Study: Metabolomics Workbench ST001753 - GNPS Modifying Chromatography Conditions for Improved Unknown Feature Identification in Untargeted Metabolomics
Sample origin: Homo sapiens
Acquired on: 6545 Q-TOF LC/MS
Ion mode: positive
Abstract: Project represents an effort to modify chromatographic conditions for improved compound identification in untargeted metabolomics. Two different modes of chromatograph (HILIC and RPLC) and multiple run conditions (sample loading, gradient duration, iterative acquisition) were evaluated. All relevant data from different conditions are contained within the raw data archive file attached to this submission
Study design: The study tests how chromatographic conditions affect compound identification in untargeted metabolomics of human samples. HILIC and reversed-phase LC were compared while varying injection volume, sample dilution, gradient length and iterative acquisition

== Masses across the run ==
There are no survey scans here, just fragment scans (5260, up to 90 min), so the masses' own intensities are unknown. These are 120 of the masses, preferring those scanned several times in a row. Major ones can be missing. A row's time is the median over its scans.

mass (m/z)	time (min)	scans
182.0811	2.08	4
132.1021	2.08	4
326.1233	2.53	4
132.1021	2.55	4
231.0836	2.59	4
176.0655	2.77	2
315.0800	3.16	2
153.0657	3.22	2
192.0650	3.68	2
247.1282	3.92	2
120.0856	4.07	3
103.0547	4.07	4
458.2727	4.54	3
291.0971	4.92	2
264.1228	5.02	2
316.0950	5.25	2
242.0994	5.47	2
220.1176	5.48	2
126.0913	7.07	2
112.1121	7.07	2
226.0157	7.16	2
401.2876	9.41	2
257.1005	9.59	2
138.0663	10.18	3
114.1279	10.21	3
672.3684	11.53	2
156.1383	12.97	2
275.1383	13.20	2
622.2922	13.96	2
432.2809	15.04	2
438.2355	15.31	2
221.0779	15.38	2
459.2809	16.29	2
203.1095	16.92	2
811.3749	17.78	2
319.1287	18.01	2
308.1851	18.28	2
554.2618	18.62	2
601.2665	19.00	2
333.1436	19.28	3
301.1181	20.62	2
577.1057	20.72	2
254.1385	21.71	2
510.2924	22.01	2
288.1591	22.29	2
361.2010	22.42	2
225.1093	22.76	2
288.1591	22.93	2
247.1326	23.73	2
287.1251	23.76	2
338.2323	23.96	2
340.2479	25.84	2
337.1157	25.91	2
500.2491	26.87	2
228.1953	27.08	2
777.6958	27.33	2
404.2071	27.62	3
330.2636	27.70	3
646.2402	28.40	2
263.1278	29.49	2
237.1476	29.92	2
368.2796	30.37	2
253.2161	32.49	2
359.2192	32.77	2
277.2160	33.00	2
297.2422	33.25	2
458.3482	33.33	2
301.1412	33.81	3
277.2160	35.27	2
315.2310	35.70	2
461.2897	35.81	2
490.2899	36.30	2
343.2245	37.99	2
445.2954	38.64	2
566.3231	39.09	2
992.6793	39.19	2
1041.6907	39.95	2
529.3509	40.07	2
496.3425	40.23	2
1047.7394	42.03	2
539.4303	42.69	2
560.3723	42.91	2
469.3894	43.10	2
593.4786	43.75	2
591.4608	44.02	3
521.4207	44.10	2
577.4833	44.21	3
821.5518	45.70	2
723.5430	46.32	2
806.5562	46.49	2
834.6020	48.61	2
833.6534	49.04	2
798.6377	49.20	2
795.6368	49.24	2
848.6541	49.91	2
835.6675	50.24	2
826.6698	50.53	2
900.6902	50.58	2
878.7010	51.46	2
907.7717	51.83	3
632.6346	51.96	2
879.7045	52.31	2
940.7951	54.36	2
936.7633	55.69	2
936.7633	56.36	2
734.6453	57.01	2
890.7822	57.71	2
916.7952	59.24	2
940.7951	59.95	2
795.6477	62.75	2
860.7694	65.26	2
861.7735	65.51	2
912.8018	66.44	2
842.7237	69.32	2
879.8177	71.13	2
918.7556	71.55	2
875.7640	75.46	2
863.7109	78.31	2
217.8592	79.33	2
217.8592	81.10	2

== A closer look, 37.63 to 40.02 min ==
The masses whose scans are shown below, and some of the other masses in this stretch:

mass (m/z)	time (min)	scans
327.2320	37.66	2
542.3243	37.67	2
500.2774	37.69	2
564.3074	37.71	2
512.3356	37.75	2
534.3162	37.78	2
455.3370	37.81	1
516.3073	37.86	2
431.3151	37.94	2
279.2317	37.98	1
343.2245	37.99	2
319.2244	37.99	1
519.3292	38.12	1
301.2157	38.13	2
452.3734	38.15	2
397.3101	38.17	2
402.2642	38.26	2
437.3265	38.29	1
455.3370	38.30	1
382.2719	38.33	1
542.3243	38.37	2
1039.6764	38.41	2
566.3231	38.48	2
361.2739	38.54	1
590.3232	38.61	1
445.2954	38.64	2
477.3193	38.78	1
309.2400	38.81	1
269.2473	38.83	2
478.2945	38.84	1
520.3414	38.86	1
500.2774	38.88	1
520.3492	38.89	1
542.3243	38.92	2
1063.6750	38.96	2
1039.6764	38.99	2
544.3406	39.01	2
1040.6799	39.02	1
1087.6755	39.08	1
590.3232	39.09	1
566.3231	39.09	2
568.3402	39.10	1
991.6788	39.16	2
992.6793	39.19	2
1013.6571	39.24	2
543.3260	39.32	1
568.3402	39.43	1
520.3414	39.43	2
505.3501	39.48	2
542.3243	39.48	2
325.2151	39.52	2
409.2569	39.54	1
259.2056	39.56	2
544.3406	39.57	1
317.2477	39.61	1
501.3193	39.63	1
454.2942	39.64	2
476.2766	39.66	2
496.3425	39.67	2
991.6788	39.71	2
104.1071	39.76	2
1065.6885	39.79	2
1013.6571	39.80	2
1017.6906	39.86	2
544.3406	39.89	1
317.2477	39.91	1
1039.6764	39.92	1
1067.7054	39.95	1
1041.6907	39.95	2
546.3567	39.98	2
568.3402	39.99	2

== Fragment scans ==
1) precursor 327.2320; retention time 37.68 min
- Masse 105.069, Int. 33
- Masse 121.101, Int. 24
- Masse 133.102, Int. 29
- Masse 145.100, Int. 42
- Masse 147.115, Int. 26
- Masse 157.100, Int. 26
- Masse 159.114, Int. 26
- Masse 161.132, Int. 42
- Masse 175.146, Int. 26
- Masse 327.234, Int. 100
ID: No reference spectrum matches. No confident formula. Fragments with one fitting formula: 161.132 C12H17+, 157.100 C12H13+, 121.101 C9H13+.

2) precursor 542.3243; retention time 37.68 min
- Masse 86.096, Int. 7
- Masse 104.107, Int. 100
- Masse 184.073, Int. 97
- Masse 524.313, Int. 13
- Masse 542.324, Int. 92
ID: [M+H]+ of LPC 20:5, C28H48NO7P (rule-based lipid annotation).
Assigned peaks: 86.096 = C5H12N+; 104.107 = C5H14NO+; 184.073 = C5H15NO4P+; 524.313 = C28H47NO6P+ (loss of H2O); 542.324 = C28H49NO7P+ (precursor)

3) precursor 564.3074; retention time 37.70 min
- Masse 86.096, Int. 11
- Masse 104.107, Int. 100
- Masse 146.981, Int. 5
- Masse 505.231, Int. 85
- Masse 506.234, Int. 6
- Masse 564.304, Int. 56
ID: Comes out with scan 2, and the two masses fit one molecule, C28H48NO7P, as [M+H]+ there and [M+Na]+ here. A weak lead: LPC 20:5, C28H48NO7P, [M+Na]+. (p = 0.50).
Assigned peaks: 86.096 = C5H12N+; 104.107 = C5H14NO+; 146.981 = C2H5NaO4P+; 505.231 = C25H39NaO7P+ (loss of C3H9N); 564.304 = C28H48NNaO7P+ (precursor)

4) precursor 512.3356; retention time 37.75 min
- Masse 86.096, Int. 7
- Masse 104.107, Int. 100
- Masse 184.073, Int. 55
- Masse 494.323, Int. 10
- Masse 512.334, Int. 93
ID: A weak lead: LPC 16:0;O, C24H50NO8P, [M+H]+. (p = 0.99).
Assigned peaks: 86.096 = C5H12N+; 104.107 = C5H14NO+; 184.073 = C5H15NO4P+; 494.323 = C24H49NO7P+ (loss of H2O); 512.334 = C24H51NO8P+ (precursor)

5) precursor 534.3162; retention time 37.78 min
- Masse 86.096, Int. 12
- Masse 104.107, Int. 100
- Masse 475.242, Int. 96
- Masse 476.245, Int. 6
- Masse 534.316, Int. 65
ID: Comes out with scan 4, and the two masses fit one molecule, C24H50NO8P, as [M+H]+ there and [M+Na]+ here. A weak lead: LPC 16:0;O, C24H50NO8P, [M+Na]+. (p = 0.96).
Assigned peaks: 86.096 = C5H12N+; 104.107 = C5H14NO+; 475.242 = C21H41NaO8P+ (loss of C3H9N); 534.316 = C24H50NNaO8P+ (precursor)

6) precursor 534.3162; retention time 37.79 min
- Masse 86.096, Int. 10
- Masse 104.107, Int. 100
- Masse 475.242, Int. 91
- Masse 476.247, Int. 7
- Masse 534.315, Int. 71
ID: Elutes with scan 4, and the two masses fit one molecule, C24H50NO8P, as [M+H]+ there and [M+Na]+ here. A weak lead: LPC 16:0;O, C24H50NO8P, [M+Na]+. (p = 0.96).
Assigned peaks: 86.096 = C5H12N+; 104.107 = C5H14NO+; 475.242 = C21H41NaO8P+ (loss of C3H9N); 534.315 = C24H50NNaO8P+ (precursor)

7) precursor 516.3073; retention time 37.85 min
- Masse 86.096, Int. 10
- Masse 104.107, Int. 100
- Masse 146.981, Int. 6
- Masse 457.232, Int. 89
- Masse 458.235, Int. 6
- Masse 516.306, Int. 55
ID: Best ion formula, uncertain: C24H48NNaO7P+. This ion alone may not settle the call. (p = 0.79).
Assigned peaks: 86.096 = C5H12N+; 104.107 = C5H14NO+; 146.981 = C2H5NaO4P+; 457.232 = C21H39NaO7P+ (loss of C3H9N); 516.306 = C24H48NNaO7P+ (precursor)

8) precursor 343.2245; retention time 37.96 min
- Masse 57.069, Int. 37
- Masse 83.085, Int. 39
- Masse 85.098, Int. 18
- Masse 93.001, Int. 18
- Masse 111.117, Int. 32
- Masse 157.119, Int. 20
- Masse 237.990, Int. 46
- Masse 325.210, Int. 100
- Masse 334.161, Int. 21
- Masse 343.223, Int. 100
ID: Best ion formula, uncertain: C20H32NaO3+.

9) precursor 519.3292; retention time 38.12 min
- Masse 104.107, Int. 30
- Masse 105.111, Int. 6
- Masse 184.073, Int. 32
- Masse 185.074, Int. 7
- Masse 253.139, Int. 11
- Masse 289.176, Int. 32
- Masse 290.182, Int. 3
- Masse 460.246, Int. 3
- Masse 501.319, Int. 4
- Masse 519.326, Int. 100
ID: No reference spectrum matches. No confident formula. Precursor loses H2O to 501.319. Fragments with one fitting formula: 104.107 C5H14NO+. Often a marker: 104.107 (choline); isomers are possible.

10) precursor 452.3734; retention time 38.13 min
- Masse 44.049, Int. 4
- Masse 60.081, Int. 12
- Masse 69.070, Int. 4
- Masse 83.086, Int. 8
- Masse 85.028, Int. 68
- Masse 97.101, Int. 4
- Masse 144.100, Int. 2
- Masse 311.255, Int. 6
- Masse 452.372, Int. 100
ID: [M+H]+ of CAR 20:2, C27H49NO4 (rule-based lipid annotation). The chain is known only by its carbons and double bonds.
Assigned peaks: 44.049 = C2H6N+; 60.081 = C3H10N+; 69.070 = C5H9+; 83.086 = C6H11+; 85.028 = C4H5O2+; 97.101 = C7H13+; 452.372 = C27H50NO4+ (precursor)

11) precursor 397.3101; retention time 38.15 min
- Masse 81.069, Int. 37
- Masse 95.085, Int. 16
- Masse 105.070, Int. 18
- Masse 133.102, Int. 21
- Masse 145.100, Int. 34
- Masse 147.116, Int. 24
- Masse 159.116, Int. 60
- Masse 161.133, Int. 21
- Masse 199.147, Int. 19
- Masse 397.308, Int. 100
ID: Ion formula C27H41O2+; adduct and structure open. (p = 1.00). Likely class: Steroids and steroid derivatives.
Assigned peaks: 81.069 = C6H9+; 95.085 = C7H11+; 105.070 = C8H9+; 145.100 = C11H13+; 147.116 = C11H15+; 159.116 = C12H15+; 161.133 = C12H17+; 199.147 = C15H19+; 397.308 = C27H41O2+ (precursor)
Chance of each structure: 3beta,7alpha-Dihydroxy-5-cholestenoate, CC(CCCC(C)C1CCC2C3C(O)C=C4CC(O)CCC4(C)C3CCC12C)C(=O)O as [M+H-2H2O]+ (0.22); CC(CCCC(C)C1CCC2C3C=CC4=CC(O)CCC4(C)C3CCC12C)C(=O)O as [M+H-H2O]+ (0.04); 3beta,4beta-dihydroxycholest-5-en-26-oate, CC(CCCC(C)C1CCC2C3CC=C4C(O)C(O)CCC4(C)C3CCC12C)C(=O)O as [M+H-2H2O]+ (0.04); none of these (0.70)

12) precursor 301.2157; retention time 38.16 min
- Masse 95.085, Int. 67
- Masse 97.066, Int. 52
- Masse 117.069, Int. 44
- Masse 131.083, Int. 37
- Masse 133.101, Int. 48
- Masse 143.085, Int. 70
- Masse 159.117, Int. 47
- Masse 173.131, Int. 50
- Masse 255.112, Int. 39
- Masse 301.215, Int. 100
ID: Ion formula C20H29O2+; adduct and structure open.

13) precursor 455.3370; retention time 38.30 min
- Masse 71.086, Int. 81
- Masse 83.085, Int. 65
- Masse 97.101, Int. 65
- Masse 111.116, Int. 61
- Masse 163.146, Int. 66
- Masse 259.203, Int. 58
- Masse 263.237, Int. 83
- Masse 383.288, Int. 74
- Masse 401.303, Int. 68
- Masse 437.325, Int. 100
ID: Best ion formula, uncertain: C26H47O6+. (p = 0.57).
Assigned peaks: 71.086 = C5H11+; 83.085 = C6H11+; 97.101 = C7H13+; 111.116 = C8H15+; 263.237 = C18H31O+; 401.303 = C26H41O3+ (loss of 3 H2O); 437.325 = C26H45O5+ (loss of H2O)

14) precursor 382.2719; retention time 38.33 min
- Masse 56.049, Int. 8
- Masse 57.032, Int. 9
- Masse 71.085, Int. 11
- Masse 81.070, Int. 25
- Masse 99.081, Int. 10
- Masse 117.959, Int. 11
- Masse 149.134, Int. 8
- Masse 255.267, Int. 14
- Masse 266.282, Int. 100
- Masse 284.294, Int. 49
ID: Ion formula C18H41NO5P+; adduct and structure open.

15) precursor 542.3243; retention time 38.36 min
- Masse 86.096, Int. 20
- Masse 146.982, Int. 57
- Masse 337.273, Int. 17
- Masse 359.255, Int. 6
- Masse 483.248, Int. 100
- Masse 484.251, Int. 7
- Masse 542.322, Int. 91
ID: Likely formula C26H50NO7P ([M+Na]+, ion C26H50NNaO7P+). (p = 0.96). Likely class: Glycerophospholipids.
Assigned peaks: 86.096 = C5H12N+; 146.982 = C2H5NaO4P+; 337.273 = C21H37O3+; 359.255 = C21H36NaO3+; 483.248 = C23H41NaO7P+ (loss of C3H9N); 542.322 = C26H50NNaO7P+ (precursor)

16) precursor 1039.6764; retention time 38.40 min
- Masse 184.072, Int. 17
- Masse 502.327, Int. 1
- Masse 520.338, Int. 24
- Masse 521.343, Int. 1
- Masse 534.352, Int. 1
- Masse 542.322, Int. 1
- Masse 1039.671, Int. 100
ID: Comes out with scan 15, and together they fit one molecule, C26H50NO7P, as [M+Na]+ there and [2M+H]+ here. That would make the ion C52H101N2O14P2+.

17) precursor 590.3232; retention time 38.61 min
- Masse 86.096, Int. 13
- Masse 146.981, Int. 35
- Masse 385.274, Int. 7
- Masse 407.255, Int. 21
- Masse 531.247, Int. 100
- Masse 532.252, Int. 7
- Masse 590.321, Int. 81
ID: A weak lead: LPC 22:6, C30H50NO7P, [M+Na]+. (p = 0.61).
Assigned peaks: 86.096 = C5H12N+; 146.981 = C2H5NaO4P+; 385.274 = C25H37O3+; 531.247 = C27H41NaO7P+ (loss of C3H9N); 590.321 = C30H50NNaO7P+ (precursor)

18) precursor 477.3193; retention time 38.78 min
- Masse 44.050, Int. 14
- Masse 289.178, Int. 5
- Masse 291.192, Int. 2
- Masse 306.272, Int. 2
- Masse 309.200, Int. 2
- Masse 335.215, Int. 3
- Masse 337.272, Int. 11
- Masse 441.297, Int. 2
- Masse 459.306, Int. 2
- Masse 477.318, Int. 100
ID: Best ion formula, uncertain: C26H46NaO6+.

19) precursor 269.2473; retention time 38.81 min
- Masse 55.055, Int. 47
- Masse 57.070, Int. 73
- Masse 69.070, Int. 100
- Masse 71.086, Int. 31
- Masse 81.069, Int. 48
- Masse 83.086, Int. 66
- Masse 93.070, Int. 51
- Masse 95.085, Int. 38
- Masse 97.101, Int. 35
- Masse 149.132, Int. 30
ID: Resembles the [M+H-H2O]+ spectrum of MG 16:1 (m/z 311.2581); the precursor differs by -C2H2O. Ion formula C17H33O2+.
Assigned peaks: 55.055 = C4H7+; 57.070 = C4H9+; 69.070 = C5H9+; 71.086 = C5H11+; 81.069 = C6H9+; 83.086 = C6H11+; 93.070 = C7H9+; 95.085 = C7H11+; 97.101 = C7H13+

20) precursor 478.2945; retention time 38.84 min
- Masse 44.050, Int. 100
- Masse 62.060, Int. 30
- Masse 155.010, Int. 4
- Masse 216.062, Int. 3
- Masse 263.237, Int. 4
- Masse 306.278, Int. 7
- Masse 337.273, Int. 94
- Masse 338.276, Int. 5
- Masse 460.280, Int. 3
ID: Fragments are those of a lysophosphatidylethanolamine. Mass fits LPE 18:2, C23H44NO7P, as [M+H]+.
Assigned peaks: 44.050 = C2H6N+; 62.060 = C2H8NO+; 155.010 = C3H8O5P+; 263.237 = C18H31O+; 306.278 = C20H36NO+; 337.273 = C21H37O3+

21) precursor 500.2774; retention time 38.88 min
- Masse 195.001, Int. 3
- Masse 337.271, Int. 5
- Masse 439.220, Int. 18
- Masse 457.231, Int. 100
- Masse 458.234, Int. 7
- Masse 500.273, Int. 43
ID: Elutes with scan 20, and the two masses fit one molecule, C23H44NO7P, as [M+H]+ there and [M+Na]+ here. A weak lead: LPE 18:2, C23H44NO7P, [M+Na]+. (p = 0.52).
Assigned peaks: 337.271 = C19H38NaO3+; 439.220 = C21H37NaO6P+ (loss of C2H7NO); 457.231 = C21H39NaO7P+ (loss of C2H5N); 500.273 = C23H44NNaO7P+ (precursor)

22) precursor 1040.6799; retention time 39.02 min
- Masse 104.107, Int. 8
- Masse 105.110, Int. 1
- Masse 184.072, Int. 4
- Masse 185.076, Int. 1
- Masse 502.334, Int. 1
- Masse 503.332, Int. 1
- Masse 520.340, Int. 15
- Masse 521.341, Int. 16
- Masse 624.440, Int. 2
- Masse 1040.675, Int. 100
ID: Best ion formula, uncertain: C52H101N2O14P2+. The selected precursor is its M+1 isotope peak.

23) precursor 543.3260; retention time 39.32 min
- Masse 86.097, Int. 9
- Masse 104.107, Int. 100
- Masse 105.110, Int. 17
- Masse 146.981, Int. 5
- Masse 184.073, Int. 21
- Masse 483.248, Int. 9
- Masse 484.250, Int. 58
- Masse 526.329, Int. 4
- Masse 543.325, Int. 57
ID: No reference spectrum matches. No confident formula. Precursor loses C3H9N to 484.250. Fragments with one fitting formula: 104.107 C5H14NO+, 86.097 C5H12N+. Often a marker: 104.107 (choline); isomers are possible.

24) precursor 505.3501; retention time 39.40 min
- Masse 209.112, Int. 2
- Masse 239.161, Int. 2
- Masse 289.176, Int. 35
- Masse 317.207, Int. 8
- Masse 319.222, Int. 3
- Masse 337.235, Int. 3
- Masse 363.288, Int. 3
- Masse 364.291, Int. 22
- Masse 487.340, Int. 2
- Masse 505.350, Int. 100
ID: Best ion formula, uncertain: C28H50NaO6+. A better scan would help confirm this. (p = 0.73).
Assigned peaks: 239.161 = C12H24NaO3+; 289.176 = C16H26NaO3+; 317.207 = C18H30NaO3+; 337.235 = C18H34NaO4+; 487.340 = C28H48NaO5+ (loss of H2O); 505.350 = C28H50NaO6+ (precursor)

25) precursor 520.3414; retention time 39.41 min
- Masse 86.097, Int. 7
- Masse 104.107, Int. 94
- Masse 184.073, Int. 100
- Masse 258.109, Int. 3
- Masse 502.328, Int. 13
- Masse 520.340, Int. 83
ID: [M+H]+ of LPC 18:2, C26H50NO7P (rule-based lipid annotation). Double-bond position and branching are not determined.
Assigned peaks: 86.097 = C5H12N+; 104.107 = C5H14NO+; 184.073 = C5H15NO4P+; 502.328 = C26H49NO6P+ (loss of H2O); 520.340 = C26H51NO7P+ (precursor)

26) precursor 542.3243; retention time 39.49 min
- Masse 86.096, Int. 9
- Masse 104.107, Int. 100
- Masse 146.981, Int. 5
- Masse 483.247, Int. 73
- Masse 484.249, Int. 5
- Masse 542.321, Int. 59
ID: Comes out with scan 25, and the two masses fit one molecule, C26H50NO7P, as [M+H]+ there and [M+Na]+ here. So this ion is probably C26H50NNaO7P+.
Assigned peaks: 86.096 = C5H12N+; 104.107 = C5H14NO+; 146.981 = C2H5NaO4P+; 483.247 = C23H41NaO7P+ (loss of C3H9N); 542.321 = C26H50NNaO7P+ (precursor)

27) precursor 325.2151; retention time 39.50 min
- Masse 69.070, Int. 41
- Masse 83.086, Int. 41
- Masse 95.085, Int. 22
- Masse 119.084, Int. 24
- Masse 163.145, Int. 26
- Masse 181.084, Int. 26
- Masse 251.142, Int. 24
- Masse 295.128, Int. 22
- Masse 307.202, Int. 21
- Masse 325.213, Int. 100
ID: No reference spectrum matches. No confident formula. Fragments with one fitting formula: 95.085 C7H11+, 83.086 C6H11+, 69.070 C5H9+.

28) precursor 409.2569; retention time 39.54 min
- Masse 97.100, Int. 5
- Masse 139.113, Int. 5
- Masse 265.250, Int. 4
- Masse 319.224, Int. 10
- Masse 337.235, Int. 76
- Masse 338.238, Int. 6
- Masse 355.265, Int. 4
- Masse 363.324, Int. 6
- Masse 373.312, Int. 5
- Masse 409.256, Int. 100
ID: Best ion formula, uncertain: C23H37O6+. The call may need more than this one scan.

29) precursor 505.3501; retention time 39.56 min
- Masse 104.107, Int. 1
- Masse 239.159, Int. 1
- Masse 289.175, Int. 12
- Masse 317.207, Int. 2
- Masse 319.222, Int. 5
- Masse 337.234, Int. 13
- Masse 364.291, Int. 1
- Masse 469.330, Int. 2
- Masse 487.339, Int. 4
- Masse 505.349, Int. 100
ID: Best ion formula, uncertain: C28H50NaO6+. (p = 0.75).
Assigned peaks: 289.175 = C16H26NaO3+; 317.207 = C18H30NaO3+; 337.234 = C18H34NaO4+; 487.339 = C28H48NaO5+ (loss of H2O); 505.349 = C28H50NaO6+ (precursor)

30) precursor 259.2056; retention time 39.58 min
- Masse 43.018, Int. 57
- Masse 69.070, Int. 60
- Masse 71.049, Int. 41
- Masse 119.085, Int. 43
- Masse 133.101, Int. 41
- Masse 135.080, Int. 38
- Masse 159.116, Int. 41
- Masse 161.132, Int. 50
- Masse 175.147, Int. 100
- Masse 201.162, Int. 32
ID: Ion formula C18H27O+; adduct and structure open. (p = 1.00). Likely class: Prenol lipids.
Assigned peaks: 43.018 = C2H3O+; 69.070 = C5H9+; 71.049 = C4H7O+; 119.085 = C9H11+; 133.101 = C10H13+; 135.080 = C9H11O+; 159.116 = C12H15+; 161.132 = C12H17+ (loss of C6H10O); 175.147 = C13H19+ (loss of C5H8O)

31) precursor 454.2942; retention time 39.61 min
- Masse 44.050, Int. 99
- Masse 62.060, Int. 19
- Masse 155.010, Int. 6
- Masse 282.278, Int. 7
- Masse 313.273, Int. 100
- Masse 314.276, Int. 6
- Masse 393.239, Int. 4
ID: lysophosphatidylethanolamine; LPE 16:0; C21H44NO7P; [M+H]+.
Assigned peaks: 44.050 = C2H6N+; 62.060 = C2H8NO+; 155.010 = C3H8O5P+; 282.278 = C18H36NO+; 313.273 = C19H37O3+; 393.239 = C19H38O6P+ (loss of C2H7NO)

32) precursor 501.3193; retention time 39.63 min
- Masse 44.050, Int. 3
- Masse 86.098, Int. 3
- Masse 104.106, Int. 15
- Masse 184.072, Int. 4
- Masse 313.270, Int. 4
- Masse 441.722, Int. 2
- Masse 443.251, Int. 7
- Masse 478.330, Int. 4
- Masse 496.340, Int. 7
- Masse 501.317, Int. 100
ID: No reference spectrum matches. No confident formula. Fragments with one fitting formula: 104.106 C5H14NO+, 44.050 C2H6N+. Often a marker: 104.106 (choline); isomers are possible.

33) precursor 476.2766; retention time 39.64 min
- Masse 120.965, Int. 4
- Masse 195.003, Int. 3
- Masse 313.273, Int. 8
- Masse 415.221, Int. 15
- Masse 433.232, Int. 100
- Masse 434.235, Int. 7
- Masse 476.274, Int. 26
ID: Elutes with scan 31, and together they fit one molecule, C21H44NO7P, as [M+H]+ there and [M+Na]+ here. LPE 16:0, C21H44NO7P, [M+Na]+ (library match). Compound class: lysophosphatidylethanolamine.
Assigned peaks: 195.003 = C3H9NaO6P+; 313.273 = C19H37O3+; 415.221 = C19H37NaO6P+ (loss of C2H7NO); 433.232 = C19H39NaO7P+ (loss of C2H5N); 476.274 = C21H44NNaO7P+ (precursor)

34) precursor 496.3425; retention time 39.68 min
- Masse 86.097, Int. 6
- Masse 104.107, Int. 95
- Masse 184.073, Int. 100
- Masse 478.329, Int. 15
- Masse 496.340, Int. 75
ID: C24H50NO7P, seen as [M+H]+: LPC 16:0. Belongs to lysophosphatidylcholine.
Assigned peaks: 86.097 = C5H12N+; 104.107 = C5H14NO+; 184.073 = C5H15NO4P+; 478.329 = C24H49NO6P+ (loss of H2O); 496.340 = C24H51NO7P+ (precursor)

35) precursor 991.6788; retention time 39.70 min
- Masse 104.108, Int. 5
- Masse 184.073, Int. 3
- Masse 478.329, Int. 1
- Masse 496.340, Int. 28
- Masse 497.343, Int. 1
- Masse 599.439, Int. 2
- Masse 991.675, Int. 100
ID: Comes out with scan 34, and the two masses fit one molecule, C24H50NO7P, as [M+H]+ there and [2M+H]+ here. The ion is then C48H101N2O14P2+.
Assigned peaks: 104.108 = C5H14NO+; 184.073 = C5H15NO4P+; 599.439 = C29H64N2O8P+; 991.675 = C48H101N2O14P2+ (precursor)

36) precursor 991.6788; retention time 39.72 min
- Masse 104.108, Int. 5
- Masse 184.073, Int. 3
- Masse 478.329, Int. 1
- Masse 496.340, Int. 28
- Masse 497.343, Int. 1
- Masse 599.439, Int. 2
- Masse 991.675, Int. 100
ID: Appears at about the same time as scan 34, and the two masses fit one molecule, C24H50NO7P, as [M+H]+ there and [2M+H]+ here. That would make the ion C48H101N2O14P2+.
Assigned peaks: 104.108 = C5H14NO+; 184.073 = C5H15NO4P+; 599.439 = C29H64N2O8P+; 991.675 = C48H101N2O14P2+ (precursor)

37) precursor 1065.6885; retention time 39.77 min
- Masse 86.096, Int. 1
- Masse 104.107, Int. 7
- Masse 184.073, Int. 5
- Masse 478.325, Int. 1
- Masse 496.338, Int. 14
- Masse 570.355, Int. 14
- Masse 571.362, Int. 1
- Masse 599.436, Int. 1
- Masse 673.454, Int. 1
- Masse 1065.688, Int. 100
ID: Probably LPC 18:1, C26H52NO7P, as [2M+Na]+. This ion alone may not settle the call. (p = 0.75).
Assigned peaks: 86.096 = C5H12N+; 104.107 = C5H14NO+; 478.325 = C22H50NNaO6P+; 1065.688 = C52H104N2NaO14P2+ (precursor)

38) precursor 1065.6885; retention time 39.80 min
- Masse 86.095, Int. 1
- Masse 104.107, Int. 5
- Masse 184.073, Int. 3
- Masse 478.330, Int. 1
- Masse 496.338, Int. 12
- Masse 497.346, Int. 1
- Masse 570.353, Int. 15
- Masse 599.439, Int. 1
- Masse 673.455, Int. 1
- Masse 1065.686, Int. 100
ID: Best ion formula, uncertain: C52H104N2NaO14P2+. This ion alone may not settle the call. (p = 0.80).
Assigned peaks: 104.107 = C5H14NO+; 1065.686 = C52H104N2NaO14P2+ (precursor)

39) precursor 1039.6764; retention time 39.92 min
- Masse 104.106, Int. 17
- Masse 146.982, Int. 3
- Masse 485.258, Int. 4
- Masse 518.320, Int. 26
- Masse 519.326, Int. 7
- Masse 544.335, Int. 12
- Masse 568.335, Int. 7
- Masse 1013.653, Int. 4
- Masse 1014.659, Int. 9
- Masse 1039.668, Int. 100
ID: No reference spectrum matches. No confident formula. Fragments with one fitting formula: 104.106 C5H14NO+. Often a marker: 104.106 (choline); isomers are possible.

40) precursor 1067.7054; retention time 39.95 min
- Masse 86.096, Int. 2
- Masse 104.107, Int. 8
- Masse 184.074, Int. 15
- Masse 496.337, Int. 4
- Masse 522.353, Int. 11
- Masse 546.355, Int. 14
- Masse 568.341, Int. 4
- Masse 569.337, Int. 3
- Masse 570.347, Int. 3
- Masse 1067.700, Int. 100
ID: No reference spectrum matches. No confident formula. Fragments with one fitting formula: 104.107 C5H14NO+, 86.096 C5H12N+. Often a marker: 104.107 (choline); isomers are possible.

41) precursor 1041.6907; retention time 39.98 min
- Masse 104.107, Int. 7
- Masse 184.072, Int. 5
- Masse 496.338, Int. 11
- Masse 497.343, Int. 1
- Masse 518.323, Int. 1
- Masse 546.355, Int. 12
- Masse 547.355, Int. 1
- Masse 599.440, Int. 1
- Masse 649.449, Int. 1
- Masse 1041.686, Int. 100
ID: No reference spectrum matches. No confident formula. Fragments with one fitting formula: 104.107 C5H14NO+. Often a marker: 104.107 (choline); isomers are possible.

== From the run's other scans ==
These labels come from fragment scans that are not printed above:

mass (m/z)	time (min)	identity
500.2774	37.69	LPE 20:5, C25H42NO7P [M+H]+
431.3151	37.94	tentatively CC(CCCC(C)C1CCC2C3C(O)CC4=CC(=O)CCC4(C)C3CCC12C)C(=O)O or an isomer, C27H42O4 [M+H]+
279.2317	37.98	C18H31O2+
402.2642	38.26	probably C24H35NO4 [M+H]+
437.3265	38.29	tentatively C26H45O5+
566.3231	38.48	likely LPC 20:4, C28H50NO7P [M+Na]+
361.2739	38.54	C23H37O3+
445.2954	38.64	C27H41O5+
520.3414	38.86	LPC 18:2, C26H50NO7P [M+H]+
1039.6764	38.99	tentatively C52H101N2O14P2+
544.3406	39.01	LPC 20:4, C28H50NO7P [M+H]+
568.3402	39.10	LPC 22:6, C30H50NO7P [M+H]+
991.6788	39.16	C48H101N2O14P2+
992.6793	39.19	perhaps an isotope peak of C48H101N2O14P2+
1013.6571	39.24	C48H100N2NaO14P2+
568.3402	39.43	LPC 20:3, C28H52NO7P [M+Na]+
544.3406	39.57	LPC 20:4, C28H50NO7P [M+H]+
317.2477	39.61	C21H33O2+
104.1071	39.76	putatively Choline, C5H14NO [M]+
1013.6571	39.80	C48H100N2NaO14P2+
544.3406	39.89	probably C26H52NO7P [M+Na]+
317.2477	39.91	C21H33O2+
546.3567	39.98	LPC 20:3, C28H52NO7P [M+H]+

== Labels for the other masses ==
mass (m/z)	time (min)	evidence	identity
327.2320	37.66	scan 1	no label
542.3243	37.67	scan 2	LPC 20:5, C28H48NO7P [M+H]+
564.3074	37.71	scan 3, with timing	probably [M+Na]+ of the molecule that gives 542.3243 (LPC 20:5)
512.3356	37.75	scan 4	tentatively LPC 16:0;O, C24H50NO8P [M+H]+
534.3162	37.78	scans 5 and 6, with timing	probably [M+Na]+ of the molecule that gives 512.3356 (tentatively LPC 16:0;O)
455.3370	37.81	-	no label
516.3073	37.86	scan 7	tentatively C24H48NNaO7P+
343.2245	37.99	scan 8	tentatively C20H32NaO3+
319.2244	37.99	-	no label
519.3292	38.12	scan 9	no label
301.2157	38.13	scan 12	probably C20H29O2+
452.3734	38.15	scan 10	CAR 20:2, C27H49NO4 [M+H]+
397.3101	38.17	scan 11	C27H41O2+
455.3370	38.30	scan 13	tentatively C26H47O6+
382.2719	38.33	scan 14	probably C18H41NO5P+
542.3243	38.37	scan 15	probably C26H50NO7P [M+Na]+
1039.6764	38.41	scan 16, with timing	probably [2M+H]+ of the molecule that gives 542.3243 (C26H50NO7P)
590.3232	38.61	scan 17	tentatively LPC 22:6, C30H50NO7P [M+Na]+
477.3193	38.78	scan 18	tentatively C26H46NaO6+
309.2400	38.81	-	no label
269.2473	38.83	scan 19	C17H33O2+
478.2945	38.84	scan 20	LPE 18:2, C23H44NO7P [M+H]+
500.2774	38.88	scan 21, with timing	probably [M+Na]+ of the molecule that gives 478.2945 (LPE 18:2)
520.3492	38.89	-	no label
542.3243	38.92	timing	probably [M+Na]+ of the molecule that gives 520.3414 (LPC 18:2)
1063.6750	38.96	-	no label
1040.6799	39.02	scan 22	perhaps an isotope peak of C52H101N2O14P2+
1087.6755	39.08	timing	probably [2M+H]+ of the molecule that gives 544.3406 (LPC 20:4)
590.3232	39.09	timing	probably [M+Na]+ of the molecule that gives 568.3402 (LPC 22:6)
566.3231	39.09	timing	probably [M+Na]+ of the molecule that gives 544.3406 (LPC 20:4)
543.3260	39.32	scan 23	no label
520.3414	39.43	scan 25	LPC 18:2, C26H50NO7P [M+H]+
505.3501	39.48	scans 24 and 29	tentatively C28H50NaO6+
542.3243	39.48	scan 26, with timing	probably [M+Na]+ of the molecule that gives 520.3414 (LPC 18:2)
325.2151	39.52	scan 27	no label
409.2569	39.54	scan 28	tentatively C23H37O6+
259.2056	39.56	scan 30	C18H27O+
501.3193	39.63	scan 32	no label
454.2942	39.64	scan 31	LPE 16:0, C21H44NO7P [M+H]+
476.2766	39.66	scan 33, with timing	probably [M+Na]+ of the molecule that gives 454.2942 (LPE 16:0)
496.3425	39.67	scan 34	putatively LPC 16:0, C24H50NO7P [M+H]+
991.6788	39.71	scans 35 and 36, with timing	probably [2M+H]+ of the molecule that gives 496.3425 (putatively LPC 16:0)
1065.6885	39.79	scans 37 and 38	likely LPC 18:1, C26H52NO7P [2M+Na]+
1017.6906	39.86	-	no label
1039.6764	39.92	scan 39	no label
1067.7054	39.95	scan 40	no label
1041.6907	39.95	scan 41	no label
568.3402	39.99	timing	probably [M+Na]+ of the molecule that gives 546.3567 (LPC 20:3)

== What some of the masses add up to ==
- At 37.67 min, 2 masses probably come from one molecule, LPC 20:5 (C28H48NO7P): 542.3243 [M+H]+ and 564.3074 [M+Na]+.
- At 37.75 min, 2 masses probably come from one molecule, tentatively LPC 16:0;O (C24H50NO8P): 512.3356 [M+H]+ and 534.3162 [M+Na]+.
- At 38.37 min, 2 masses probably come from one molecule, C26H50NO7P: 542.3243 [M+Na]+ and 1039.6764 [2M+H]+.
- At 38.84 min, 2 masses probably come from one molecule, LPE 18:2 (C23H44NO7P): 478.2945 [M+H]+ and 500.2774 [M+Na]+.
- At 38.86 min, 2 masses probably come from one molecule, LPC 18:2 (C26H50NO7P): 520.3414 [M+H]+ and 542.3243 [M+Na]+.
- At 39.01 min, 3 masses probably come from one molecule, LPC 20:4 (C28H50NO7P): 544.3406 [M+H]+, 566.3231 [M+Na]+ and 1087.6755 [2M+H]+.
- At 39.10 min, 2 masses probably come from one molecule, LPC 22:6 (C30H50NO7P): 568.3402 [M+H]+ and 590.3232 [M+Na]+.
- At 39.43 min, 2 masses probably come from one molecule, LPC 18:2 (C26H50NO7P): 520.3414 [M+H]+ and 542.3243 [M+Na]+.
- At 39.64 min, 2 masses probably come from one molecule, LPE 16:0 (C21H44NO7P): 454.2942 [M+H]+ and 476.2766 [M+Na]+.
- At 39.67 min, 2 masses probably come from one molecule, putatively LPC 16:0 (C24H50NO7P): 496.3425 [M+H]+ and 991.6788 [2M+H]+.
- At 39.98 min, 2 masses probably come from one molecule, LPC 20:3 (C28H52NO7P): 546.3567 [M+H]+ and 568.3402 [M+Na]+.